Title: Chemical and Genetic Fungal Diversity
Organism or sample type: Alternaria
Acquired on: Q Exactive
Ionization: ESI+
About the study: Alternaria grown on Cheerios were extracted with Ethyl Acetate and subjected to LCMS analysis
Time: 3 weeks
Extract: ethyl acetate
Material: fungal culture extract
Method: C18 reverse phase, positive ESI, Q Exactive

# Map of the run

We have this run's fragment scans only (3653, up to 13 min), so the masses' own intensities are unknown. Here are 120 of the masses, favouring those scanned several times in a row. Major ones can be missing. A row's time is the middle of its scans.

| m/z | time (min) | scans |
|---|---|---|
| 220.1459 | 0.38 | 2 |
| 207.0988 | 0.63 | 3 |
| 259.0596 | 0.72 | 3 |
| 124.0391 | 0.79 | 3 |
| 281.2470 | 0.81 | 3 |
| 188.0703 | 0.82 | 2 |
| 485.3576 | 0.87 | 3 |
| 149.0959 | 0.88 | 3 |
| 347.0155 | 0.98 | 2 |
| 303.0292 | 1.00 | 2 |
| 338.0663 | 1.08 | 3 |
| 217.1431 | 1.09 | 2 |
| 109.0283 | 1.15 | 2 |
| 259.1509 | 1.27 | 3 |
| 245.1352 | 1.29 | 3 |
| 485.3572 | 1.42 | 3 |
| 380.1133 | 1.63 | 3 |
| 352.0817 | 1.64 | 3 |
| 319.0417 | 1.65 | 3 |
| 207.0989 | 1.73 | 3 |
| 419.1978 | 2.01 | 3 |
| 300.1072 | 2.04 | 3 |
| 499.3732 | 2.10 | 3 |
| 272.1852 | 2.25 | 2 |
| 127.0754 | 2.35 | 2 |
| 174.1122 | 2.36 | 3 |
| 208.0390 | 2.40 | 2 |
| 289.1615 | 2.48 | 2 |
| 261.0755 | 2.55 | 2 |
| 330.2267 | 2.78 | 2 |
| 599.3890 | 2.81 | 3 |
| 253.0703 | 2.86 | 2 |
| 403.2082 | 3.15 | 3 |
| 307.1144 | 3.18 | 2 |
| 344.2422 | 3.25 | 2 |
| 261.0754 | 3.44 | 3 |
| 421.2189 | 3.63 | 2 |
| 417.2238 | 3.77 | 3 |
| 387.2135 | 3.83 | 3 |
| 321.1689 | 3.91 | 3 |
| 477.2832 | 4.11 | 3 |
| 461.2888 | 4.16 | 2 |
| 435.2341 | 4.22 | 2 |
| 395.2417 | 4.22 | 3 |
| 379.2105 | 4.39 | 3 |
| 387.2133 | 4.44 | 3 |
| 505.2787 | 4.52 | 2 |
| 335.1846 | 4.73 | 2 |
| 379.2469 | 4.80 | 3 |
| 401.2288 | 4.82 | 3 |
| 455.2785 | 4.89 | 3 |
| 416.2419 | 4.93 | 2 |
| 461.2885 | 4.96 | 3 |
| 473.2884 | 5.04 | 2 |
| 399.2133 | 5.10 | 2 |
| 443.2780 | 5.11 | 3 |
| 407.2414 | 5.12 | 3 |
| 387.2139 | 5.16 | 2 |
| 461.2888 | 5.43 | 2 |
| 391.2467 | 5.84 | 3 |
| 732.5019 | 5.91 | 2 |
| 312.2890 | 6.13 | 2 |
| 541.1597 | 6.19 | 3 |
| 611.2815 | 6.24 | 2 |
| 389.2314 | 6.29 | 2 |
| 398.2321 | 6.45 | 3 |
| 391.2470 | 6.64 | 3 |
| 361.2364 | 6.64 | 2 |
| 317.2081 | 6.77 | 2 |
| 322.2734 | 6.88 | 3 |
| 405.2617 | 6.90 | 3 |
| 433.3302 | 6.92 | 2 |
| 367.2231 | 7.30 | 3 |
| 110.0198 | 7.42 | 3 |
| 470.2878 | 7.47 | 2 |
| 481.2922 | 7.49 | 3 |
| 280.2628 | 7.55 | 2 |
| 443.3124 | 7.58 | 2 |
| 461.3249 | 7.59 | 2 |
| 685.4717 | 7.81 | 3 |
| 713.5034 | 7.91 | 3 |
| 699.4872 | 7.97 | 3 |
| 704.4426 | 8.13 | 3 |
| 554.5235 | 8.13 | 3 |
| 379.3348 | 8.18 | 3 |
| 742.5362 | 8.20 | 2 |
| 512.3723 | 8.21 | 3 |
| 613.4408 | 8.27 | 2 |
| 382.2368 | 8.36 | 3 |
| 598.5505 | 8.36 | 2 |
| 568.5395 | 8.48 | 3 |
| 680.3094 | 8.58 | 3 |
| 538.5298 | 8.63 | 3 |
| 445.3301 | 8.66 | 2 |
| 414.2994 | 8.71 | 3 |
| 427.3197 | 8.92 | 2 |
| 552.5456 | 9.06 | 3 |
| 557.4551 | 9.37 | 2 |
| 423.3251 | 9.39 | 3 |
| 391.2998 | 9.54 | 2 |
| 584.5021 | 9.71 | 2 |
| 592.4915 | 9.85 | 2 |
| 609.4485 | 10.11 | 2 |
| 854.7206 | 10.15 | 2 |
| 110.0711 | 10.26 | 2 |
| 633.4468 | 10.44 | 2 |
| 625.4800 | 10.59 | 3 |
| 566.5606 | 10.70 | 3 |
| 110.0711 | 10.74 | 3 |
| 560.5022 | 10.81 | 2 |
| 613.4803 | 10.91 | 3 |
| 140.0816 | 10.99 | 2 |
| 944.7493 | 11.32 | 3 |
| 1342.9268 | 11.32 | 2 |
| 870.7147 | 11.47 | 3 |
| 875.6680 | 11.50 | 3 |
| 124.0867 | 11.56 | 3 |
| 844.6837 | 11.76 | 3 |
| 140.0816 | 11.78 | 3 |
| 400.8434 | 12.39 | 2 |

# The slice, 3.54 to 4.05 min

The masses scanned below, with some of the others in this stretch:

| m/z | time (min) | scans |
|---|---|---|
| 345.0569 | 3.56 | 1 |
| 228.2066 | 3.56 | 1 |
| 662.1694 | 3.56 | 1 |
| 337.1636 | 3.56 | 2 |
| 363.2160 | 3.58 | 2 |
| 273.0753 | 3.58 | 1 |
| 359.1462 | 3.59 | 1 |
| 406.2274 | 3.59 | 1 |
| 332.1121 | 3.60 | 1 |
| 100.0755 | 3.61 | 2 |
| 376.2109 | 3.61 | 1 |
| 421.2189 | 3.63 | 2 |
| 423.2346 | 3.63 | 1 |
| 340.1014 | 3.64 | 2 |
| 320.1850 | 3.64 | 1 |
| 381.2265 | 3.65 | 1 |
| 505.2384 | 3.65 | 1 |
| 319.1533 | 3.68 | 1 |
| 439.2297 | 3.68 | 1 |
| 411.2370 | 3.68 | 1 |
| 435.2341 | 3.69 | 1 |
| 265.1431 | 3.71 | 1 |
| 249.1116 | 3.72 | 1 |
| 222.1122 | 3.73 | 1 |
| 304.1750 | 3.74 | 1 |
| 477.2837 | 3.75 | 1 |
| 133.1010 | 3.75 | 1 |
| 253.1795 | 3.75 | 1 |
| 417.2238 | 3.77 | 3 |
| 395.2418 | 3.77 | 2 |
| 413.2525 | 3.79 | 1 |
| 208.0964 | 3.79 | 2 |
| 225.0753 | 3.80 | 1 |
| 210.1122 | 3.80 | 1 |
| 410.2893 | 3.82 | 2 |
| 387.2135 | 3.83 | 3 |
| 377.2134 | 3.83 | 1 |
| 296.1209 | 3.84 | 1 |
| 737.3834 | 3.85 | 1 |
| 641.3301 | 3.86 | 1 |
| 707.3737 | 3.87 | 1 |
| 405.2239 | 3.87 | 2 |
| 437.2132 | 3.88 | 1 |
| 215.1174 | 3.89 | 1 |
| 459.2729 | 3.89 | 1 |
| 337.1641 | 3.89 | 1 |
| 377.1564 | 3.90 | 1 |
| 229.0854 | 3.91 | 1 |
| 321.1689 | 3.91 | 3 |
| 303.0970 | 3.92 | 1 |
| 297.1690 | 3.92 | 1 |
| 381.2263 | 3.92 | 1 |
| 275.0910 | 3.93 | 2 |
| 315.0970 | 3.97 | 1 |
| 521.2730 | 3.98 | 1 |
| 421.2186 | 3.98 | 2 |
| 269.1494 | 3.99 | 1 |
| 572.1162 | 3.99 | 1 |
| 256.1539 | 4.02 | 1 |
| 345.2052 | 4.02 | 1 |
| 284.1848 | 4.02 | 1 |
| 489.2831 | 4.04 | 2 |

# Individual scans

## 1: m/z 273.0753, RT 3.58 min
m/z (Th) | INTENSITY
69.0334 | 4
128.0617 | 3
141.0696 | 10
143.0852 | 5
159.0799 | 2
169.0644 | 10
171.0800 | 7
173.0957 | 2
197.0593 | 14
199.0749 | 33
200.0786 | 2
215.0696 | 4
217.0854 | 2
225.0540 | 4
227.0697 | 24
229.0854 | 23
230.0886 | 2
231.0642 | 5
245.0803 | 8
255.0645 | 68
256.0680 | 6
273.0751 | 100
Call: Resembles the [M+H]+ spectrum of Psoromic acid (COc1cc(C(=O)O)c2c(c1C)OC(=O)c1c(C)cc(O)c(C=O)c1O2, m/z 359.0761); the precursor differs by -C3H2O3. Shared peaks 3, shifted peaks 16. Ion C15H13O5+, neutral C15H12O5. The formula is firmer than the structure.
Assigned peaks: 273.0751 precursor; 255.0645 C15H11O4+; 245.0803 C14H13O4+; 231.0642 C13H11O4+; 229.0854 C14H13O3+; 227.0697 C14H11O3+; 217.0854 C13H13O3+; 215.0696 C13H11O3+; 199.0749 C13H11O2+; 197.0593 C13H9O2+; 171.0800 C12H11O+; 169.0644 C12H9O+; 159.0799 C11H11O+; 141.0696 C11H9+

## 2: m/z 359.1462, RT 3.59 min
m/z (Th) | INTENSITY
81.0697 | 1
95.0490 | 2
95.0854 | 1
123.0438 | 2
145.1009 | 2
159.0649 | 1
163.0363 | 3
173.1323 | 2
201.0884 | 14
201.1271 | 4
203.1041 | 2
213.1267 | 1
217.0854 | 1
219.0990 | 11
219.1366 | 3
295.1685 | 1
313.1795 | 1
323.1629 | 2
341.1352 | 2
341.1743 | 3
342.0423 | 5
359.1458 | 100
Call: Likely formula C18H24O6 ([M+Na]+, ion C18H24NaO6+).
Assigned peaks: 359.1458 precursor; 341.1352 C18H22NaO5+; 219.1366 C14H19O2+; 219.0990 C11H16NaO3+; 217.0854 C13H13O3+; 213.1267 C15H17O+; 203.1041 C11H16NaO2+; 201.1271 C14H17O+; 201.0884 C11H14NaO2+; 173.1323 C13H17+; 163.0363 C7H8NaO3+; 159.0649 C7H11O4+; 145.1009 C11H13+; 123.0438 C7H7O2+; 95.0854 C7H11+; 95.0490 C6H7O+; 81.0697 C6H9+

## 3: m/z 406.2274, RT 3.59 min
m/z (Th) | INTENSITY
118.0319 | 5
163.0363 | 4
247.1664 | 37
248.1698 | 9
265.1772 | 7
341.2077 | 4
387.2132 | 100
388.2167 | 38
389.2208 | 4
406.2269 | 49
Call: Likely formula C21H34O6 ([M+Na]+, ion C21H34NaO6+). What was isolated is the M+1 isotope of that ion.

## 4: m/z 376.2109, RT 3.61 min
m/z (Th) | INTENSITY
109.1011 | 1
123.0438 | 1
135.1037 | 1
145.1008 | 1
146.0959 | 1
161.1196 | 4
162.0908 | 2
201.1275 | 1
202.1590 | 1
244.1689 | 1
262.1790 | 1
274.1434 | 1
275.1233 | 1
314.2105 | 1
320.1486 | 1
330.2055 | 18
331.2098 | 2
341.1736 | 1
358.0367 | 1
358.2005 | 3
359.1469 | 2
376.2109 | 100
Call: Ion formula probably C21H30NO5+.
Assigned peaks: 376.2109 precursor; 358.2005 C21H28NO4+; 341.1736 C21H25O4+; 330.2055 C20H28NO3+; 320.1486 C17H22NO5+; 314.2105 C20H28NO2+; 274.1434 C16H20NO3+; 262.1790 C16H24NO2+; 244.1689 C16H22NO+; 202.1590 C14H20N+; 201.1275 C14H17O+; 162.0908 C10H12NO+; 161.1196 C11H15N+•; 146.0959 C10H12N+; 145.1008 C11H13+; 123.0438 C7H7O2+; 109.1011 C8H13+

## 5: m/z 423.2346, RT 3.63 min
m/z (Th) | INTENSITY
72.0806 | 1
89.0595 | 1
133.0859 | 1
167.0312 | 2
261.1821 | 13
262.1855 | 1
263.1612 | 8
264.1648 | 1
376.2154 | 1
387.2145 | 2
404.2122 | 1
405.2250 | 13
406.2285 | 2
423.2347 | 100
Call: Likely formula C21H36O7 ([M+Na]+, ion C21H36NaO7+).
Assigned peaks: 423.2347 precursor; 405.2250 C21H34NaO6+; 263.1612 C14H24NaO3+; 261.1821 C15H26NaO2+; 167.0312 C6H8NaO4+; 133.0859 C6H13O3+; 89.0595 C4H9O2+

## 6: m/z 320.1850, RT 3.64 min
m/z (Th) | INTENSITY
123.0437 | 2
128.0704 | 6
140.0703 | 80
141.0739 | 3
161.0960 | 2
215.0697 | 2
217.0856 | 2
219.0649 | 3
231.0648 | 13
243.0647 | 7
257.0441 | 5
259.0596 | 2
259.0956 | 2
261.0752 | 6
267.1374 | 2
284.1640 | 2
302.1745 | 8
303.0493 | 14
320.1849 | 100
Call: The ion is C18H26NO4+.
Assigned peaks: 320.1849 precursor; 302.1745 C18H24NO3+; 140.0703 C7H10NO2+; 128.0704 C6H10NO2+

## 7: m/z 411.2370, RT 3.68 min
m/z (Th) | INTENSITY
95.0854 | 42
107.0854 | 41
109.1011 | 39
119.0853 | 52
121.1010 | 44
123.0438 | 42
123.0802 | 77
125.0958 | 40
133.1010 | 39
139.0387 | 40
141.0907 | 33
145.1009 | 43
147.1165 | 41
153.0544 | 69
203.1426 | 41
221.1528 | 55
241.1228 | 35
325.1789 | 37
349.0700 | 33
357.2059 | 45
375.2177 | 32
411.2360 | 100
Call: The ion is C22H35O7+.
Assigned peaks: 411.2360 precursor; 357.2059 C22H29O4+; 325.1789 C21H25O3+; 221.1528 C14H21O2+; 203.1426 C14H19O+; 153.0544 C8H9O3+; 147.1165 C11H15+; 145.1009 C11H13+; 141.0907 C8H13O2+; 139.0387 C7H7O3+; 133.1010 C10H13+; 125.0958 C8H13O+; 123.0802 C8H11O+; 123.0438 C7H7O2+; 119.0853 C9H11+; 109.1011 C8H13+; 107.0854 C8H11+; 95.0854 C7H11+

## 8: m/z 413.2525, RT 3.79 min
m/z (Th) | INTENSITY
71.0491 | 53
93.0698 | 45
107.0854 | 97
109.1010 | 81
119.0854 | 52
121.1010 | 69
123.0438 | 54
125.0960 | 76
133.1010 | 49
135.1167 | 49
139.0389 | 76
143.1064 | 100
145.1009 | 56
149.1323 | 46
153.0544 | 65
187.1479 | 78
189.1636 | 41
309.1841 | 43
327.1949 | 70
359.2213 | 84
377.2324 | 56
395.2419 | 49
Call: The ion is C22H37O7+. Likely class: Prenol lipids.
Assigned peaks: 395.2419 C22H35O6+; 377.2324 C22H33O5+; 359.2213 C22H31O4+; 327.1949 C21H27O3+; 309.1841 C21H25O2+; 189.1636 C14H21+; 187.1479 C14H19+; 153.0544 C8H9O3+; 149.1323 C11H17+; 145.1009 C11H13+; 143.1064 C8H15O2+; 139.0389 C7H7O3+; 135.1167 C10H15+; 133.1010 C10H13+; 125.0960 C8H13O+; 123.0438 C7H7O2+; 119.0854 C9H11+; 109.1010 C8H13+; 107.0854 C8H11+; 93.0698 C7H9+; 71.0491 C4H7O+

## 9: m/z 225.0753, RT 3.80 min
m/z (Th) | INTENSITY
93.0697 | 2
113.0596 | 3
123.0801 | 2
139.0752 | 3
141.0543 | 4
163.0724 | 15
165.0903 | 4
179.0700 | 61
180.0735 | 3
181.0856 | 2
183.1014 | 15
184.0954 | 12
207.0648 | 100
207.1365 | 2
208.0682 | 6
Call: Tentatively Sinapic acid, COc1cc(C=CC(=O)O)cc(OC)c1O or a related isomer (C11H12O5, [M+H]+).
Assigned peaks: 207.0648 C11H11O4+; 179.0700 C10H11O3+
Structure candidates for C11H12O5 [M+H]+, most likely first: Sinapic acid, COc1cc(C=CC(=O)O)cc(OC)c1O, p=8%; 3-(4-hydroxy-2,5-dimethoxyphenyl)prop-2-enoic acid, COc1cc(C=CC(=O)O)c(OC)cc1O, p=8%; 3-(3-hydroxy-4,5-dimethoxyphenyl)prop-2-enoic acid, COc1cc(C=CC(=O)O)cc(O)c1OC, p=6%; Erinaceolactone F, COc1cc2c(c(O)c1CCO)COC2=O, p=3%; none of these, p=75%

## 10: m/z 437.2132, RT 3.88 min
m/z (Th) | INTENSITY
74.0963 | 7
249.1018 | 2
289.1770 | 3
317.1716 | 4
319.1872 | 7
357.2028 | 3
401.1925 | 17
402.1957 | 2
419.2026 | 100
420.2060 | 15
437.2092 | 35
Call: Likely formula C21H34O8 ([M+Na]+, ion C21H34NaO8+).
Assigned peaks: 437.2092 precursor; 419.2026 C21H32NaO7+; 319.1872 C17H28NaO4+; 317.1716 C17H26NaO4+

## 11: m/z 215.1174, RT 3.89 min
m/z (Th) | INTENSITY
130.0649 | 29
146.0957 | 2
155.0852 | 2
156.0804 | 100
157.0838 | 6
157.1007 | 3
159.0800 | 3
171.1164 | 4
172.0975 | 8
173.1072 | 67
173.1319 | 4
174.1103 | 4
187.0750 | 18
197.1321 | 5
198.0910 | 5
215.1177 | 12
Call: Likely formula C13H14N2O ([M+H]+, ion C13H15N2O+).
Assigned peaks: 215.1177 precursor; 198.0910 C13H12NO+; 173.1072 C11H13N2+; 156.0804 C11H10N+; 130.0649 C9H8N+

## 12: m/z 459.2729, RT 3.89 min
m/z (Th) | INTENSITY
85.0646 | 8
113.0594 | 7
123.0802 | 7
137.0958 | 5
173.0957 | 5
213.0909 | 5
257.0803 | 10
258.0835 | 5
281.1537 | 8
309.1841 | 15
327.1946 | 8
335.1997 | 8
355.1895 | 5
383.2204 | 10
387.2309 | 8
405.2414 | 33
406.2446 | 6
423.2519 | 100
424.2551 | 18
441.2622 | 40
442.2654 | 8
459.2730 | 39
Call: The ion is C27H39O6+. Likely class: Steroids and steroid derivatives.
Assigned peaks: 459.2730 precursor; 441.2622 C27H37O5+; 423.2519 C27H35O4+; 405.2414 C27H33O3+; 387.2309 C27H31O2+; 383.2204 C24H31O4+; 355.1895 C22H27O4+; 327.1946 C21H27O3+; 309.1841 C21H25O2+; 281.1537 C19H21O2+; 257.0803 C15H13O4+; 213.0909 C14H13O2+; 173.0957 C12H13O+; 137.0958 C9H13O+; 123.0802 C8H11O+; 113.0594 C6H9O2+; 85.0646 C5H9O+

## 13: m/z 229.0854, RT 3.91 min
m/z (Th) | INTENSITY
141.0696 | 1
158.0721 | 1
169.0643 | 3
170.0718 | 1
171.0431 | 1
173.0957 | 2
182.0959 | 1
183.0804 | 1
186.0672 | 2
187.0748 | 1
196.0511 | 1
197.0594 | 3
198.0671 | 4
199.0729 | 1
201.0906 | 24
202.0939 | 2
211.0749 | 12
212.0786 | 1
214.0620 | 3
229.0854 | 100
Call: Likely formula C14H12O3 ([M+H]+, ion C14H13O3+).
Assigned peaks: 229.0854 precursor; 214.0620 C13H10O3+•; 211.0749 C14H11O2+; 201.0906 C13H13O2+; 198.0671 C13H10O2+•; 197.0594 C13H9O2+; 187.0748 C12H11O2+; 183.0804 C13H11O+; 173.0957 C12H13O+; 169.0643 C12H9O+; 141.0696 C11H9+

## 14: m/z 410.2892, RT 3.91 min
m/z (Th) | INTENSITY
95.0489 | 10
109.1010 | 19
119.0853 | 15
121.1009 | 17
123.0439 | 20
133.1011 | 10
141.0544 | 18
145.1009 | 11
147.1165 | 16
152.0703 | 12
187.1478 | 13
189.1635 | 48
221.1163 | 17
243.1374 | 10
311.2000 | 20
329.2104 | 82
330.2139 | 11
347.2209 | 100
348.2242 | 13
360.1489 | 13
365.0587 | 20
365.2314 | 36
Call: Likely formula C23H36O5 ([M+NH4]+, ion C23H40NO5+). Likely class: Prenol lipids.
Assigned peaks: 365.2314 C21H33O5+; 347.2209 C21H31O4+; 329.2104 C21H29O3+; 311.2000 C21H27O2+; 221.1163 C13H17O3+; 189.1635 C14H21+; 187.1478 C14H19+; 152.0703 C8H10NO2+; 147.1165 C11H15+; 145.1009 C11H13+; 141.0544 C7H9O3+; 133.1011 C10H13+; 123.0439 C7H7O2+; 119.0853 C9H11+; 109.1010 C8H13+; 95.0489 C6H7O+

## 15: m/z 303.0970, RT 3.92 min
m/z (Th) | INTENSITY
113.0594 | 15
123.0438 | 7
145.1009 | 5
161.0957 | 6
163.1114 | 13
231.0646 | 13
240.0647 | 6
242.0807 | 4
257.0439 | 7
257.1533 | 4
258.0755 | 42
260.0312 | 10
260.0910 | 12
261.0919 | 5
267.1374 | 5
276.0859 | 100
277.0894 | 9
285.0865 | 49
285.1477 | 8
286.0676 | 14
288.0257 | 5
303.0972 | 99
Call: Ion formula probably C15H15N2O5+.
Assigned peaks: 303.0972 precursor; 285.0865 C15H13N2O4+; 276.0859 C14H14NO5+; 260.0910 C14H14NO4+; 258.0755 C14H12NO4+; 257.0439 C14H9O5+; 240.0647 C14H10NO3+; 231.0646 C13H11O4+; 161.0957 C11H13O+; 145.1009 C11H13+; 123.0438 C7H7O2+; 113.0594 C6H9O2+

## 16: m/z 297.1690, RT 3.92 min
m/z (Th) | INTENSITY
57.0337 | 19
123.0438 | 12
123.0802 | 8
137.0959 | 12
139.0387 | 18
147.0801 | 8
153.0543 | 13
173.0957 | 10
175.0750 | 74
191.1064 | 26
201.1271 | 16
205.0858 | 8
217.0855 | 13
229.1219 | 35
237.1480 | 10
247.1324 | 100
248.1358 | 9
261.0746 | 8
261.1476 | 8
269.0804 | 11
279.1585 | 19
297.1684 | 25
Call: The ion is C16H25O5+.
Assigned peaks: 297.1684 precursor; 279.1585 C16H23O4+; 261.1476 C16H21O3+; 247.1324 C15H19O3+; 237.1480 C14H21O3+; 229.1219 C15H17O2+; 217.0855 C13H13O3+; 201.1271 C14H17O+; 191.1064 C12H15O2+; 153.0543 C8H9O3+; 147.0801 C10H11O+; 139.0387 C7H7O3+; 137.0959 C9H13O+; 123.0802 C8H11O+; 123.0438 C7H7O2+; 57.0337 C3H5O+

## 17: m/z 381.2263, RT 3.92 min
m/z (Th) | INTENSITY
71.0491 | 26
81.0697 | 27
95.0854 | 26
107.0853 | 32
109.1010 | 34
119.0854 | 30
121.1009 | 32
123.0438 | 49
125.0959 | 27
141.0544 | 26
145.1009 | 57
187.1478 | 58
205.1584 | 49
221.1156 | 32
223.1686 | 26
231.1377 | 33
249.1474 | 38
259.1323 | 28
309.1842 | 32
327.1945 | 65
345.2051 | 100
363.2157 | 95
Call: The ion is C21H33O6+.
Assigned peaks: 363.2157 C21H31O5+; 345.2051 C21H29O4+; 327.1945 C21H27O3+; 309.1842 C21H25O2+; 249.1474 C15H21O3+; 231.1377 C15H19O2+; 223.1686 C14H23O2+; 205.1584 C14H21O+; 187.1478 C14H19+; 145.1009 C11H13+; 141.0544 C7H9O3+; 125.0959 C8H13O+; 123.0438 C7H7O2+; 119.0854 C9H11+; 109.1010 C8H13+; 107.0853 C8H11+; 95.0854 C7H11+; 81.0697 C6H9+; 71.0491 C4H7O+

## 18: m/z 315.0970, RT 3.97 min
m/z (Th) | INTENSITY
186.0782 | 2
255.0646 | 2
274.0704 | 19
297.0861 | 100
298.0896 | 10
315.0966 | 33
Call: Ion formula probably C16H15N2O5+.
Assigned peaks: 315.0966 precursor; 297.0861 C16H13N2O4+; 274.0704 C14H12NO5+

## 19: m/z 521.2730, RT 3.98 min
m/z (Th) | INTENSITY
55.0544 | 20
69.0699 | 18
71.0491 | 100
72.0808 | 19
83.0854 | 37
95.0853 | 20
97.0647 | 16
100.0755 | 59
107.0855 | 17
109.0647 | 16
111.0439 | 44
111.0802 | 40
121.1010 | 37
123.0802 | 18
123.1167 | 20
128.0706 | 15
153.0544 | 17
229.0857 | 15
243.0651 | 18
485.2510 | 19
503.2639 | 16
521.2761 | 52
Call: Mass differences fit H2O to 503.2639, 2 H2O to 485.2510. Low-mass fragments fit 153.0544 C8H9O3+, 128.0706 C6H10NO2+, 123.1167 C9H15+, 123.0802 C8H11O+, 111.0802 C7H11O+, 111.0439 C6H7O2+, 109.0647 C7H9O+, 107.0855 C8H11+, 100.0755 C5H10NO+, 97.0647 C6H9O+, 95.0853 C7H11+, 83.0854 C6H11+, 72.0808 C4H10N+, 71.0491 C4H7O+, 69.0699 C5H9+, 55.0544 C4H7+.

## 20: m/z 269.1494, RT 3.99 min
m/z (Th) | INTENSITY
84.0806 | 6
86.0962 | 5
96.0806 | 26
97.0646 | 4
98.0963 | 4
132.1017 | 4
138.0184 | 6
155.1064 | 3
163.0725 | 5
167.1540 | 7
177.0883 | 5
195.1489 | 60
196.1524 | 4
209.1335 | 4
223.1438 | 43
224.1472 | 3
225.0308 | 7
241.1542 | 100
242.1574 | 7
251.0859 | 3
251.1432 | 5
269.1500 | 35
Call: Likely formula C13H20N2O4 ([M+H]+, ion C13H21N2O4+).
Assigned peaks: 269.1500 precursor; 241.1542 C12H21N2O3+; 223.1438 C12H19N2O2+; 195.1489 C11H19N2O+; 167.1540 C10H19N2+; 138.0184 C6H4NO3+; 132.1017 C6H14NO2+; 98.0963 C6H12N+; 96.0806 C6H10N+; 86.0962 C5H12N+; 84.0806 C5H10N+
Structure candidates for C13H20N2O4 [M+H]+, most likely first: Gramipiperazine B, CCC(C)C1NC(=O)C2CCCC(C(=O)O)N2C1=O, p=25%; CC(C)CC1NC(=O)C2CCCC(C(=O)O)N2C1=O (in silico), p=3%; none of these, p=72%

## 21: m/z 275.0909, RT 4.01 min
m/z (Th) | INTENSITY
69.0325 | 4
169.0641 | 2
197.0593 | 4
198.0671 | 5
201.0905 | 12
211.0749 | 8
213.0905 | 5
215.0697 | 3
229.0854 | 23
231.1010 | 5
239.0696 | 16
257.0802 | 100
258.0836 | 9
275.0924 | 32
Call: The ion is C15H15O5+.
Assigned peaks: 275.0924 precursor; 257.0802 C15H13O4+; 239.0696 C15H11O3+; 231.1010 C14H15O3+; 229.0854 C14H13O3+; 213.0905 C14H13O2+; 211.0749 C14H11O2+; 201.0905 C13H13O2+; 69.0325 C4H5O+

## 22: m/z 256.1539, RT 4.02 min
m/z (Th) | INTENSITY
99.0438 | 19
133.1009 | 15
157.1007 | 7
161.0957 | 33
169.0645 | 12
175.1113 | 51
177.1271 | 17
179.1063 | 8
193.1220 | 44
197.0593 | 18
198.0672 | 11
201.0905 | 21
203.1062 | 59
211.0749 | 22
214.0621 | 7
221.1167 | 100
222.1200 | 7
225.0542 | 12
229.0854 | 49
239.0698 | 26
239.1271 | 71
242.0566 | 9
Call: Likely formula C13H18O4 ([M+NH4]+, ion C13H22NO4+).
Assigned peaks: 239.1271 C13H19O4+; 221.1167 C13H17O3+; 203.1062 C13H15O2+; 193.1220 C12H17O2+; 179.1063 C11H15O2+; 177.1271 C12H17O+; 175.1113 C12H15O+; 161.0957 C11H13O+; 157.1007 C12H13+; 133.1009 C10H13+; 99.0438 C5H7O2+
Structure candidates for C13H18O4 [M+NH4]+, most likely first: CC12CCC(O)(CC=CC3CC(=O)OC3C1)O2, p=5%; CC12CCC(=O)C(CCC(=O)O)C1CCC2=O, p=5%; none of these, p=90%

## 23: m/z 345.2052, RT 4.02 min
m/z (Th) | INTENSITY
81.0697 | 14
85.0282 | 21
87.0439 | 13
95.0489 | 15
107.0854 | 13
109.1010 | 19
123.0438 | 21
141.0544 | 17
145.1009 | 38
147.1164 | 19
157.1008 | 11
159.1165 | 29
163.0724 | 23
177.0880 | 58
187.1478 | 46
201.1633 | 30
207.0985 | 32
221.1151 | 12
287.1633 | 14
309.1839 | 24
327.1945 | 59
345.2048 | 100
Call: The ion is C21H29O4+.
Assigned peaks: 345.2048 precursor; 327.1945 C21H27O3+; 309.1839 C21H25O2+; 287.1633 C18H23O3+; 201.1633 C15H21+; 187.1478 C14H19+; 159.1165 C12H15+; 157.1008 C12H13+; 147.1164 C11H15+; 145.1009 C11H13+; 141.0544 C7H9O3+; 123.0438 C7H7O2+; 109.1010 C8H13+; 107.0854 C8H11+; 95.0489 C6H7O+; 87.0439 C4H7O2+; 85.0282 C4H5O2+; 81.0697 C6H9+

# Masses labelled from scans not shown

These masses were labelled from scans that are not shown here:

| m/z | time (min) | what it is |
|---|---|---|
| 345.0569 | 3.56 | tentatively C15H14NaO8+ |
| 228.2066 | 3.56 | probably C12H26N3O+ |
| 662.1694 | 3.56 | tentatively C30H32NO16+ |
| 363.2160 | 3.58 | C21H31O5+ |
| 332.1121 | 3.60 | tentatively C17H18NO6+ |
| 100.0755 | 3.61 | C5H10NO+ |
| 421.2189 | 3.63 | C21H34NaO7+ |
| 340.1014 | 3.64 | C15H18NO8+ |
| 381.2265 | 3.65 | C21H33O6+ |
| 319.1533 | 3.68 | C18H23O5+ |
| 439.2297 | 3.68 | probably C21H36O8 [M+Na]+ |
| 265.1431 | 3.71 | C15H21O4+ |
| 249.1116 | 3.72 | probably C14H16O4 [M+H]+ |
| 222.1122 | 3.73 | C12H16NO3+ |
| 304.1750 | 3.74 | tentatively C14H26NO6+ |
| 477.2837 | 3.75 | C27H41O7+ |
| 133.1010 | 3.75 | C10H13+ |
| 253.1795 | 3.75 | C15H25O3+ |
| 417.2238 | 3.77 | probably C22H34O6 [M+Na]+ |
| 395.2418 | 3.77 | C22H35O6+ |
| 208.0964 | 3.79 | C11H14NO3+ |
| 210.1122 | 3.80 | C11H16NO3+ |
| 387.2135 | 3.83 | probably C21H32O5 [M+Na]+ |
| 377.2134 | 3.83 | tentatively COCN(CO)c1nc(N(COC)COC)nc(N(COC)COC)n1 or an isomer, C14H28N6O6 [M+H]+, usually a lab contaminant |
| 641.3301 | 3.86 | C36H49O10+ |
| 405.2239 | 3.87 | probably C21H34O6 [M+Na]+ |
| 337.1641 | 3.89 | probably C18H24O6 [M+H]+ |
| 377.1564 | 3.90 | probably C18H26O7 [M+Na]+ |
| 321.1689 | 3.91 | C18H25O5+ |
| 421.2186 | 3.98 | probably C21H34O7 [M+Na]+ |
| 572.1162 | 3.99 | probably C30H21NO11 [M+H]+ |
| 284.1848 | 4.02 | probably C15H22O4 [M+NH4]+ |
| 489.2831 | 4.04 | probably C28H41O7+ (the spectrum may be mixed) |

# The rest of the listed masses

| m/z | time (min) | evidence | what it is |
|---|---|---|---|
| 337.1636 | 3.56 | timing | probably [M+H]+ of the molecule that gives 359.1462 (C18H24O6) |
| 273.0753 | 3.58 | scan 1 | probably C15H12O5 [M+H]+ |
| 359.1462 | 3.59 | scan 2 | probably C18H24O6 [M+Na]+ |
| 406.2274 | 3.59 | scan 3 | perhaps an isotope peak of C21H34NaO6+ |
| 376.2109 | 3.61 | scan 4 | tentatively C21H30NO5+ |
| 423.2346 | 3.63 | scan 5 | probably C21H36O7 [M+Na]+ |
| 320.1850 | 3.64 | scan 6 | C18H26NO4+ |
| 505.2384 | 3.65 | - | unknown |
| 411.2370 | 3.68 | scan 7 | C22H35O7+ |
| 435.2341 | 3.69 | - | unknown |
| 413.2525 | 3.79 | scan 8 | C22H37O7+ |
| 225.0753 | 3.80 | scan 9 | tentatively Sinapic acid or an isomer, C11H12O5 [M+H]+ |
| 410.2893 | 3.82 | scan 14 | probably C23H36O5 [M+NH4]+ |
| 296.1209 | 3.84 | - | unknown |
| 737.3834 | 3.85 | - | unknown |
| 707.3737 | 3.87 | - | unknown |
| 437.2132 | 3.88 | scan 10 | probably C21H34O8 [M+Na]+ |
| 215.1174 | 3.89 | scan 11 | probably C13H14N2O [M+H]+ |
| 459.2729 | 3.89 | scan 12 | C27H39O6+ |
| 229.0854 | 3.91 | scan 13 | probably C14H12O3 [M+H]+ |
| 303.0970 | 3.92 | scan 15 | tentatively C15H15N2O5+ |
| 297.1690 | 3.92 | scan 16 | C16H25O5+ |
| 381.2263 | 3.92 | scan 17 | C21H33O6+ |
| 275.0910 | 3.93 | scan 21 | C15H15O5+ |
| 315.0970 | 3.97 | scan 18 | tentatively C16H15N2O5+ |
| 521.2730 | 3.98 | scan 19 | unknown |
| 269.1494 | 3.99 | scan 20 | probably C13H20N2O4 [M+H]+ |
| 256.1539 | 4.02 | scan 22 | probably C13H18O4 [M+NH4]+ |
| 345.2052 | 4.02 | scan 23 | C21H29O4+ |

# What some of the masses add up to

- At 3.59 min, 2 masses probably come from one molecule, C18H24O6: 359.1462 [M+Na]+ and 337.1636 [M+H]+.